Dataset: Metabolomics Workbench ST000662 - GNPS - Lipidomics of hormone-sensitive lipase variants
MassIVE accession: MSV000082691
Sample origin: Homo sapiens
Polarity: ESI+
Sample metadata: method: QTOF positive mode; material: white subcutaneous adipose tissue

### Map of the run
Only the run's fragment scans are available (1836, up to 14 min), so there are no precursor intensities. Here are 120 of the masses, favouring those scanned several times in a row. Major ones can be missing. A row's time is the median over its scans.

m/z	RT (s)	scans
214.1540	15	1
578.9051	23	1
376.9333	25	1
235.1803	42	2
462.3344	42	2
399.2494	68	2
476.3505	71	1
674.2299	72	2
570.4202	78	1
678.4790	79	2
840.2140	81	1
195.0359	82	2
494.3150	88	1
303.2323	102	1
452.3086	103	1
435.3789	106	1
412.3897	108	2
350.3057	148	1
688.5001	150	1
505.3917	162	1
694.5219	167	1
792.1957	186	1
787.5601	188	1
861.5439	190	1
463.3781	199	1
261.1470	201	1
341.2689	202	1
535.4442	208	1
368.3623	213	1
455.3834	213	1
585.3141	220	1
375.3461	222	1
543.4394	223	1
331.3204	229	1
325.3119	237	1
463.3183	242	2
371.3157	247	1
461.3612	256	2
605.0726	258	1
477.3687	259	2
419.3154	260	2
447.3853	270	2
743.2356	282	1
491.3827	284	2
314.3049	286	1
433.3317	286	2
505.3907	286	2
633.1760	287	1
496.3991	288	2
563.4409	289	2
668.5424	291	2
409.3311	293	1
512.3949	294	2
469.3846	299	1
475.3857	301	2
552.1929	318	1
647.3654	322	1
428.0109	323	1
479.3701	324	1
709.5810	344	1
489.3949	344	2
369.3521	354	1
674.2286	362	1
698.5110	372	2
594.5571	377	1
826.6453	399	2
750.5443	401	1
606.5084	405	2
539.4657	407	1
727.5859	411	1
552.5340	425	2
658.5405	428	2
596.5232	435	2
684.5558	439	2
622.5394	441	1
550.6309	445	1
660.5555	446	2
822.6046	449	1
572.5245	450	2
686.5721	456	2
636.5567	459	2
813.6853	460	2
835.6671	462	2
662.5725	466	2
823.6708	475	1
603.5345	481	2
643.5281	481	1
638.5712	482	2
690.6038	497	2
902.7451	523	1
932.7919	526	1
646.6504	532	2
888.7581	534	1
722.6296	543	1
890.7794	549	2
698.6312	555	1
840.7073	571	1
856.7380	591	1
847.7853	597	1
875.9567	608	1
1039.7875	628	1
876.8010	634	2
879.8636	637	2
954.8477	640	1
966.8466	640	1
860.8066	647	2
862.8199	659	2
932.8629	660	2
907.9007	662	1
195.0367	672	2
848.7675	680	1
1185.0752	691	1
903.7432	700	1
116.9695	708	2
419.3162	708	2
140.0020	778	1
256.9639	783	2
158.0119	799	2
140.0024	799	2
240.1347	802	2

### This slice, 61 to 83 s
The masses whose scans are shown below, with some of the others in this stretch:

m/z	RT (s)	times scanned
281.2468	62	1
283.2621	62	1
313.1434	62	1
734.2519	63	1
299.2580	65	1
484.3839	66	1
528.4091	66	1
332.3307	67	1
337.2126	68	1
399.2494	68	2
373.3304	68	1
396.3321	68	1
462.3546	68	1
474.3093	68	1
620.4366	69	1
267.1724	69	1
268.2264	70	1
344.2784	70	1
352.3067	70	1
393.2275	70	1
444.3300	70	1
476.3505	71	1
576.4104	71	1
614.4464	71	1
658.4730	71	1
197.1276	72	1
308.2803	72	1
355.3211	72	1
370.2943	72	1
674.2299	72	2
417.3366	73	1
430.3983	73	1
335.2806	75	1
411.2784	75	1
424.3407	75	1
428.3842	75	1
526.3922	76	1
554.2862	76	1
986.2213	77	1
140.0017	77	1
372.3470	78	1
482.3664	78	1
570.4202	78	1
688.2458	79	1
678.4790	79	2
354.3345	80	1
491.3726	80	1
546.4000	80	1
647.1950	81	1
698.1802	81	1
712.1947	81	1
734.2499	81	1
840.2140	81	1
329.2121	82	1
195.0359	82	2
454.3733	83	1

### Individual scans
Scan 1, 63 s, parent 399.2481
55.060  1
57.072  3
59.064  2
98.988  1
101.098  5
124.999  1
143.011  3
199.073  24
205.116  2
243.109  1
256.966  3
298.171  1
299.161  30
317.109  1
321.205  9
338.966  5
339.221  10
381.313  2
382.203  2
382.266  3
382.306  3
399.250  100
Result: [M+H]+ of C18H39O7P; a weak lead is Tri(butoxyethyl)phosphate, CCCCOCCOP(=O)(OCCOCCCC)OCCOCCCC or something close to it.
Fragment ions: 399.250 precursor | 299.161 C12H28O6P+ | 199.073 C6H16O5P+ | 143.011 C2H8O5P+ | 124.999 C2H6O4P+
Candidates for C18H39O7P [M+H]+, with the chance of each: Tri(butoxyethyl)phosphate, CCCCOCCOP(=O)(OCCOCCCC)OCCOCCCC (17%) | tris[1-(2-methylpropoxy)ethyl] phosphate, CC(C)COC(C)OP(=O)(OC(C)OCC(C)C)OC(C)OCC(C)C (4%) | none of these (79%)

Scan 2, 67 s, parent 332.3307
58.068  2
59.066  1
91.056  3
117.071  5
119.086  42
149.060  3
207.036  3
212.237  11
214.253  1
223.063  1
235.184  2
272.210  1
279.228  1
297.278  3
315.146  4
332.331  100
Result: Tentative composition C23H42N+. A better scan would help confirm this.
Fragment ions: 332.331 precursor | 212.237 C14H30N+ | 119.086 C9H11+

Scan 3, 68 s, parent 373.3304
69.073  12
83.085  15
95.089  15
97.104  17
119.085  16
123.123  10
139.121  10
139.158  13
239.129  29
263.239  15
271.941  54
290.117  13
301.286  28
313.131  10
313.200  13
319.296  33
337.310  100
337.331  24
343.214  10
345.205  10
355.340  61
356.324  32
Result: Tentative composition C22H45O4+.

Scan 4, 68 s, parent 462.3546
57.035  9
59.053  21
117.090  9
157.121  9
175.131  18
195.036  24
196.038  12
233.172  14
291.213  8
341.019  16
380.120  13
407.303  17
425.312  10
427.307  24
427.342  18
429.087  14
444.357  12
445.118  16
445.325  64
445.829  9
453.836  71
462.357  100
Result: Not annotated.

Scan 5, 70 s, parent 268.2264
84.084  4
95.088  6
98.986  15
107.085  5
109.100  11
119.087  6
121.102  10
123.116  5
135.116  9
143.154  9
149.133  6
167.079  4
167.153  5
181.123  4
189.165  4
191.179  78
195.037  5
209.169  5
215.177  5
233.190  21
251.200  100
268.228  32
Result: Precursor loses NH3 to 251.200, H2O + NH3 to 233.190. By mass alone: 149.133 C11H17+, 135.116 C10H15+, 123.116 C9H15+, 121.102 C9H13+.

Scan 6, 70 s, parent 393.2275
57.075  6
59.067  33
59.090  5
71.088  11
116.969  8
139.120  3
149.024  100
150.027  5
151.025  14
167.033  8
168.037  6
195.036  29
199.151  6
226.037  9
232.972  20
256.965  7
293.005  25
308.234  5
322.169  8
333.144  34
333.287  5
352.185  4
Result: Tentative composition C22H33O6+.

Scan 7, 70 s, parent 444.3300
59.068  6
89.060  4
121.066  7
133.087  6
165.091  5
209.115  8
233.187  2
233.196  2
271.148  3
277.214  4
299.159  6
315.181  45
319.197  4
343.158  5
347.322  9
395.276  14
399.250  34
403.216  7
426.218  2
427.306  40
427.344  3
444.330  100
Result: Tentative composition C24H46NO6+. A better scan would help confirm this.

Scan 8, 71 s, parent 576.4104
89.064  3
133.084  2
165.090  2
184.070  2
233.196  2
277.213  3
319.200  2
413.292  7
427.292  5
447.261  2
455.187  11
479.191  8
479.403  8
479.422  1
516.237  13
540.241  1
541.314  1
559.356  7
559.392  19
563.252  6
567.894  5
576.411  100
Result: Tentative composition C30H58NO9+. The call may need more than this one scan.

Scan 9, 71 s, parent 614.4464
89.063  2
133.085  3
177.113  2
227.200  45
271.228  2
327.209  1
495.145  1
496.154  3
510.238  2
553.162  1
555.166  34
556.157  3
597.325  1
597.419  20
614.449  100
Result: [M+NH4]+ of C30H60O11; a weak lead is CCCCCCCCCCCC(=O)OCCOCCOCCOCCOCCOCCOCCOCCOCCO or something close to it.
Fragment ions: 614.449 precursor | 597.419 C30H61O11+ loss of NH3 | 227.200 C14H27O2+ | 177.113 C8H17O4+

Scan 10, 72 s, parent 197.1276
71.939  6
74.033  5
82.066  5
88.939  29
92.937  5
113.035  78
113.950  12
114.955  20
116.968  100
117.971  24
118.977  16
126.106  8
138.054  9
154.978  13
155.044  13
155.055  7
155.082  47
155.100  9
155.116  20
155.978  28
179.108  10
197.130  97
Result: Tentative composition C10H17N2O2+. The call may need more than this one scan.

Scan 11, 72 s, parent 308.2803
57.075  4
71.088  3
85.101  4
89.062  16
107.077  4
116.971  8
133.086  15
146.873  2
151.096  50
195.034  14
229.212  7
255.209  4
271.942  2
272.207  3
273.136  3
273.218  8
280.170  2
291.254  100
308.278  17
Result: Precursor loses NH3 to 291.254.

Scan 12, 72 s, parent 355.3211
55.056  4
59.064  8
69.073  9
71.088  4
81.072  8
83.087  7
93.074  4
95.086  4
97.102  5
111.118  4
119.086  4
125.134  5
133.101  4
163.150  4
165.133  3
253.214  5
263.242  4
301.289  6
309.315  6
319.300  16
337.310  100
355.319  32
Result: Ion formula C22H43O3+; adduct and structure open.
Fragment ions: 355.319 precursor | 337.310 C22H41O2+ loss of H2O | 319.300 C22H39O+ loss of 2 H2O | 309.315 C21H41O+ loss of CH2O2 | 301.289 C22H37+ loss of 3 H2O | 133.101 C10H13+ | 119.086 C9H11+ | 97.102 C7H13+

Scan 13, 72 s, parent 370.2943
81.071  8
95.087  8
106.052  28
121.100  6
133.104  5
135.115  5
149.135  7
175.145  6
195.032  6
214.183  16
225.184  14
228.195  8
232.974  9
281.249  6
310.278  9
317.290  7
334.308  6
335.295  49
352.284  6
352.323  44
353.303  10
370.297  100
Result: Tentative composition C21H40NO4+. The call may need more than this one scan.

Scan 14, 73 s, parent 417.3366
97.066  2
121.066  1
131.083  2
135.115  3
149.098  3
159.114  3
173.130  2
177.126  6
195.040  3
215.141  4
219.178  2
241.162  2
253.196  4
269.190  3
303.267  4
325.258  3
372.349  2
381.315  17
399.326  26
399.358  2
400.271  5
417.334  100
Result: Formula candidates: C27H45O3+, score 0.65. If C27H45O3+: fragments: 399.326 C27H43O2+, 381.315 C27H41O+, 121.066 C8H9O+. Precursor loses H2O to 399.326, 2 H2O to 381.315.

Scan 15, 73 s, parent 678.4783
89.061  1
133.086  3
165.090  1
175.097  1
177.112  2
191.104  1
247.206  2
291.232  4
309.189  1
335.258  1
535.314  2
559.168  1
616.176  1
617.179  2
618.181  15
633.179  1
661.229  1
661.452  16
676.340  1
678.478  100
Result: [M+NH4]+ of C35H64O11; a weak lead is CCCCCCCCCc1ccc(OCCOCCOCCOCCOCCOCCOCCOCCOCCOCCO)cc1 or something close to it.
Fragment ions: 678.478 precursor | 661.452 C35H65O11+ loss of NH3 | 535.314 C26H47O11+ | 335.258 C21H35O3+ | 291.232 C19H31O2+ | 247.206 C17H27O+ | 177.112 C8H17O4+ | 175.097 C8H15O4+ | 133.086 C6H13O3+ | 89.061 C4H9O2+
Candidates for C35H64O11 [M+NH4]+, with the chance of each: CCCCCCCCCc1ccc(OCCOCCOCCOCCOCCOCCOCCOCCOCCOCCO)cc1 (42%) | CCCCCCCCCc1ccccc1OCCOCCOCCOCCOCCOCCOCCOCCOCCOCCO (10%) | CCCCCCC(C)(C)c1ccc(OCCOCCOCCOCCOCCOCCOCCOCCOCCOCCO)cc1 (6%) | CCC(C)CCC(CC)c1ccc(OCCOCCOCCOCCOCCOCCOCCOCCOCCOCCO)cc1 (5%) | CC(C)CCCCCCc1ccc(OCCOCCOCCOCCOCCOCCOCCOCCOCCOCCO)cc1 (4%) | none of these (33%)

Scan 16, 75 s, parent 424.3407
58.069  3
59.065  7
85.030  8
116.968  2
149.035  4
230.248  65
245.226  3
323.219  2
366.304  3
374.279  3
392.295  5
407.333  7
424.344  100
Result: Formula candidates: C25H46NO4+, score 0.25.

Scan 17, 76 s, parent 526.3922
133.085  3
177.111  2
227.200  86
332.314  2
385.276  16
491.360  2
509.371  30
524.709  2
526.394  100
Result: Likely CCCCCCCCCCCC(=O)OCCOCCOCCOCCOCCOCCOCCO or a close isomer (C26H52O9, [M+NH4]+). Class: Fatty Acyls.
Fragment ions: 526.394 precursor | 509.371 C26H53O9+ loss of NH3 | 227.200 C14H27O2+

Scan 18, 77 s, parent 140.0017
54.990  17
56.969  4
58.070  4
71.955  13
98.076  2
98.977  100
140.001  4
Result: Reads as inorganic or metal-containing ion.

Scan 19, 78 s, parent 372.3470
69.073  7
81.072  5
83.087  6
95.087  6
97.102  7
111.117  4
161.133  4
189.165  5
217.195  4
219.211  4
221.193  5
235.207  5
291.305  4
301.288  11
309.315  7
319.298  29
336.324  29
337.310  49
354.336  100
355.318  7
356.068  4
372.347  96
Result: C22H46NO3+; most likely C22H45NO3 as [M+H]+. No structure assigned.
Fragment ions: 372.347 precursor | 354.336 C22H44NO2+ loss of H2O | 337.310 C22H41O2+ loss of H2O + NH3 | 309.315 C21H41O+ loss of CH5NO2 | 301.288 C22H37+ | 291.305 C21H39+ | 189.165 C14H21+ | 161.133 C12H17+ | 111.117 C8H15+ | 97.102 C7H13+

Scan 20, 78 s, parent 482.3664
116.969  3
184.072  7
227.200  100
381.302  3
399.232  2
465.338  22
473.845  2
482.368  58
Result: Formula candidates: C28H52NO3S+, score 0.44; C24H52NO8+, score 0.32.

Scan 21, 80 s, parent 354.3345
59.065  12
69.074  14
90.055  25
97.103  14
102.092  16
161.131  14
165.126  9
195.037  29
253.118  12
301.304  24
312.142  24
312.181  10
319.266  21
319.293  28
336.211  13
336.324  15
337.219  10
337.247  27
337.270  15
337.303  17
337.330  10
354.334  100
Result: Precursor loses H2O to 336.324. By mass alone: 102.092 C5H12NO+, 90.055 C3H8NO2+.

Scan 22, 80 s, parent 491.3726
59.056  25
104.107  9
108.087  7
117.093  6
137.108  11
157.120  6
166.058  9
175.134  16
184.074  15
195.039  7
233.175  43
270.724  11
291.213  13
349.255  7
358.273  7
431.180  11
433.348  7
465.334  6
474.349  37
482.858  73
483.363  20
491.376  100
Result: Precursor loses NH3 to 474.349. By mass alone: 137.108 C8H13N2+, 104.107 C5H14NO+.

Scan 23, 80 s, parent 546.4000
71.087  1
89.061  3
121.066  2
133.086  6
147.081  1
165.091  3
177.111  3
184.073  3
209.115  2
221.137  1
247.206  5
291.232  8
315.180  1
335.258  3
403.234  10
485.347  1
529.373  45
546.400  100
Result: C29H56NO8+; most likely C29H52O8 as [M+NH4]+. No structure assigned. Class: Benzene and substituted derivatives.
Fragment ions: 546.400 precursor | 529.373 C29H53O8+ loss of NH3 | 403.234 C20H35O8+ | 291.232 C19H31O2+ | 247.206 C17H27O+ | 165.091 C10H13O2+ | 121.066 C8H9O+
Candidates for C29H52O8 [M+NH4]+, with the chance of each: CCCCCCC(C)(C)c1ccc(OCCOCCOCCOCCOCCOCCOCCO)cc1 (31%) | CCCCCCCCCc1ccc(OCCOCCOCCOCCOCCOCCOCCO)cc1 (15%) | CCC(C)CCC(CC)c1ccc(OCCOCCOCCOCCOCCOCCOCCO)cc1 (5%) | CC(C)CCCCCCc1ccc(OCCOCCOCCOCCOCCOCCOCCO)cc1 (4%) | none of these (45%)

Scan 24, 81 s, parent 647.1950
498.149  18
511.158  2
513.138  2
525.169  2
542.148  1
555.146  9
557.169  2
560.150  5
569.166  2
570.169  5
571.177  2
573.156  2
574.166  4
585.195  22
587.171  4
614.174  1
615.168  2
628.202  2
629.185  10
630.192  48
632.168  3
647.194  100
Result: Formula candidates: C26H35N2O17+, score 0.12. Precursor loses H2O to 629.185.

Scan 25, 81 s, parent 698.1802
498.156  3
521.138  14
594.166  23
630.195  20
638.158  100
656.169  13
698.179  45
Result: Formula candidates: C44H28NO8+, score 0.14. Precursor loses C2H2O to 656.169, C2H4O2 to 638.158.

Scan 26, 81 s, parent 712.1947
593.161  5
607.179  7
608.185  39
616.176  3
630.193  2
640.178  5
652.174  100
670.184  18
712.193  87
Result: Formula candidates: C24H42NO21S+, score 0.12. Precursor loses C2H2O to 670.184, C2H4O2 to 652.174.

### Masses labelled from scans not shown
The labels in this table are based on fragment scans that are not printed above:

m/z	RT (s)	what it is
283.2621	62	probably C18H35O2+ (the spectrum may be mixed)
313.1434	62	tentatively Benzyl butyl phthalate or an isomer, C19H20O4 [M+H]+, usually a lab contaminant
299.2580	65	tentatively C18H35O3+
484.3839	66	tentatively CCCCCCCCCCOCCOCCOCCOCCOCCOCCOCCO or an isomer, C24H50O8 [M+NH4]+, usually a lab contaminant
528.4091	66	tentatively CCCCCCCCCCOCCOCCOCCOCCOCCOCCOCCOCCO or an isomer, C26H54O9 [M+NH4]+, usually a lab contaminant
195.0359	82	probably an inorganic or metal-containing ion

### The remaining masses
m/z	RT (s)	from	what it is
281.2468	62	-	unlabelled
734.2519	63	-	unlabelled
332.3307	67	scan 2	tentatively C23H42N+
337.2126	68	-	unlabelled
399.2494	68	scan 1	tentatively Tri(butoxyethyl)phosphate or an isomer, C18H39O7P [M+H]+, usually a lab contaminant
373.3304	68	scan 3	tentatively C22H45O4+
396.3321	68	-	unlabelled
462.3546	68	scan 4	unlabelled
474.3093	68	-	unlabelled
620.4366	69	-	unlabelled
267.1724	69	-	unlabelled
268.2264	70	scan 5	unlabelled
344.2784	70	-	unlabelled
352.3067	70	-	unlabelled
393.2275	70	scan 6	tentatively C22H33O6+
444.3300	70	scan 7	tentatively C24H46NO6+
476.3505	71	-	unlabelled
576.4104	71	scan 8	tentatively C30H58NO9+
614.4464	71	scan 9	tentatively CCCCCCCCCCCC(=O)OCCOCCOCCOCCOCCOCCOCCOCCOCCO or an isomer, C30H60O11 [M+NH4]+, usually a lab contaminant
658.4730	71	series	probably an ethoxylated polymer, in a series with steps of C2H4O
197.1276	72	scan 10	tentatively C10H17N2O2+
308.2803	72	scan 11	unlabelled
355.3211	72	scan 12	C22H43O3+
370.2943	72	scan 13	tentatively C21H40NO4+, in a PEG-type series, so probably a contaminant
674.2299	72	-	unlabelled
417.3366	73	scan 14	unlabelled
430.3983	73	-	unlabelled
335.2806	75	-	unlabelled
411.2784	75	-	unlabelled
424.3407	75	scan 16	unlabelled
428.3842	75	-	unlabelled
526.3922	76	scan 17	likely CCCCCCCCCCCC(=O)OCCOCCOCCOCCOCCOCCOCCO or an isomer, C26H52O9 [M+NH4]+, usually a lab contaminant
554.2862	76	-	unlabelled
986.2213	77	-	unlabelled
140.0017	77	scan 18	probably an inorganic or metal-containing ion
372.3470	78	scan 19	probably C22H45NO3 [M+H]+
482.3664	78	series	probably an ethoxylated polymer, in a series with steps of C2H4O
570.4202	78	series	probably an ethoxylated polymer, in a series with steps of C2H4O
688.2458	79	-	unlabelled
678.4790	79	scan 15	tentatively CCCCCCCCCc1ccc(OCCOCCOCCOCCOCCOCCOCCOCCOCCOCCO)cc1 or an isomer, C35H64O11 [M+NH4]+, usually a lab contaminant
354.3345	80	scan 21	unlabelled
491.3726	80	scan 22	unlabelled
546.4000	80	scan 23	probably C29H52O8 [M+NH4]+, in a PEG-type series, so probably a contaminant
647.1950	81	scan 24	unlabelled
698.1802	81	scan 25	unlabelled
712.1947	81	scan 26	unlabelled
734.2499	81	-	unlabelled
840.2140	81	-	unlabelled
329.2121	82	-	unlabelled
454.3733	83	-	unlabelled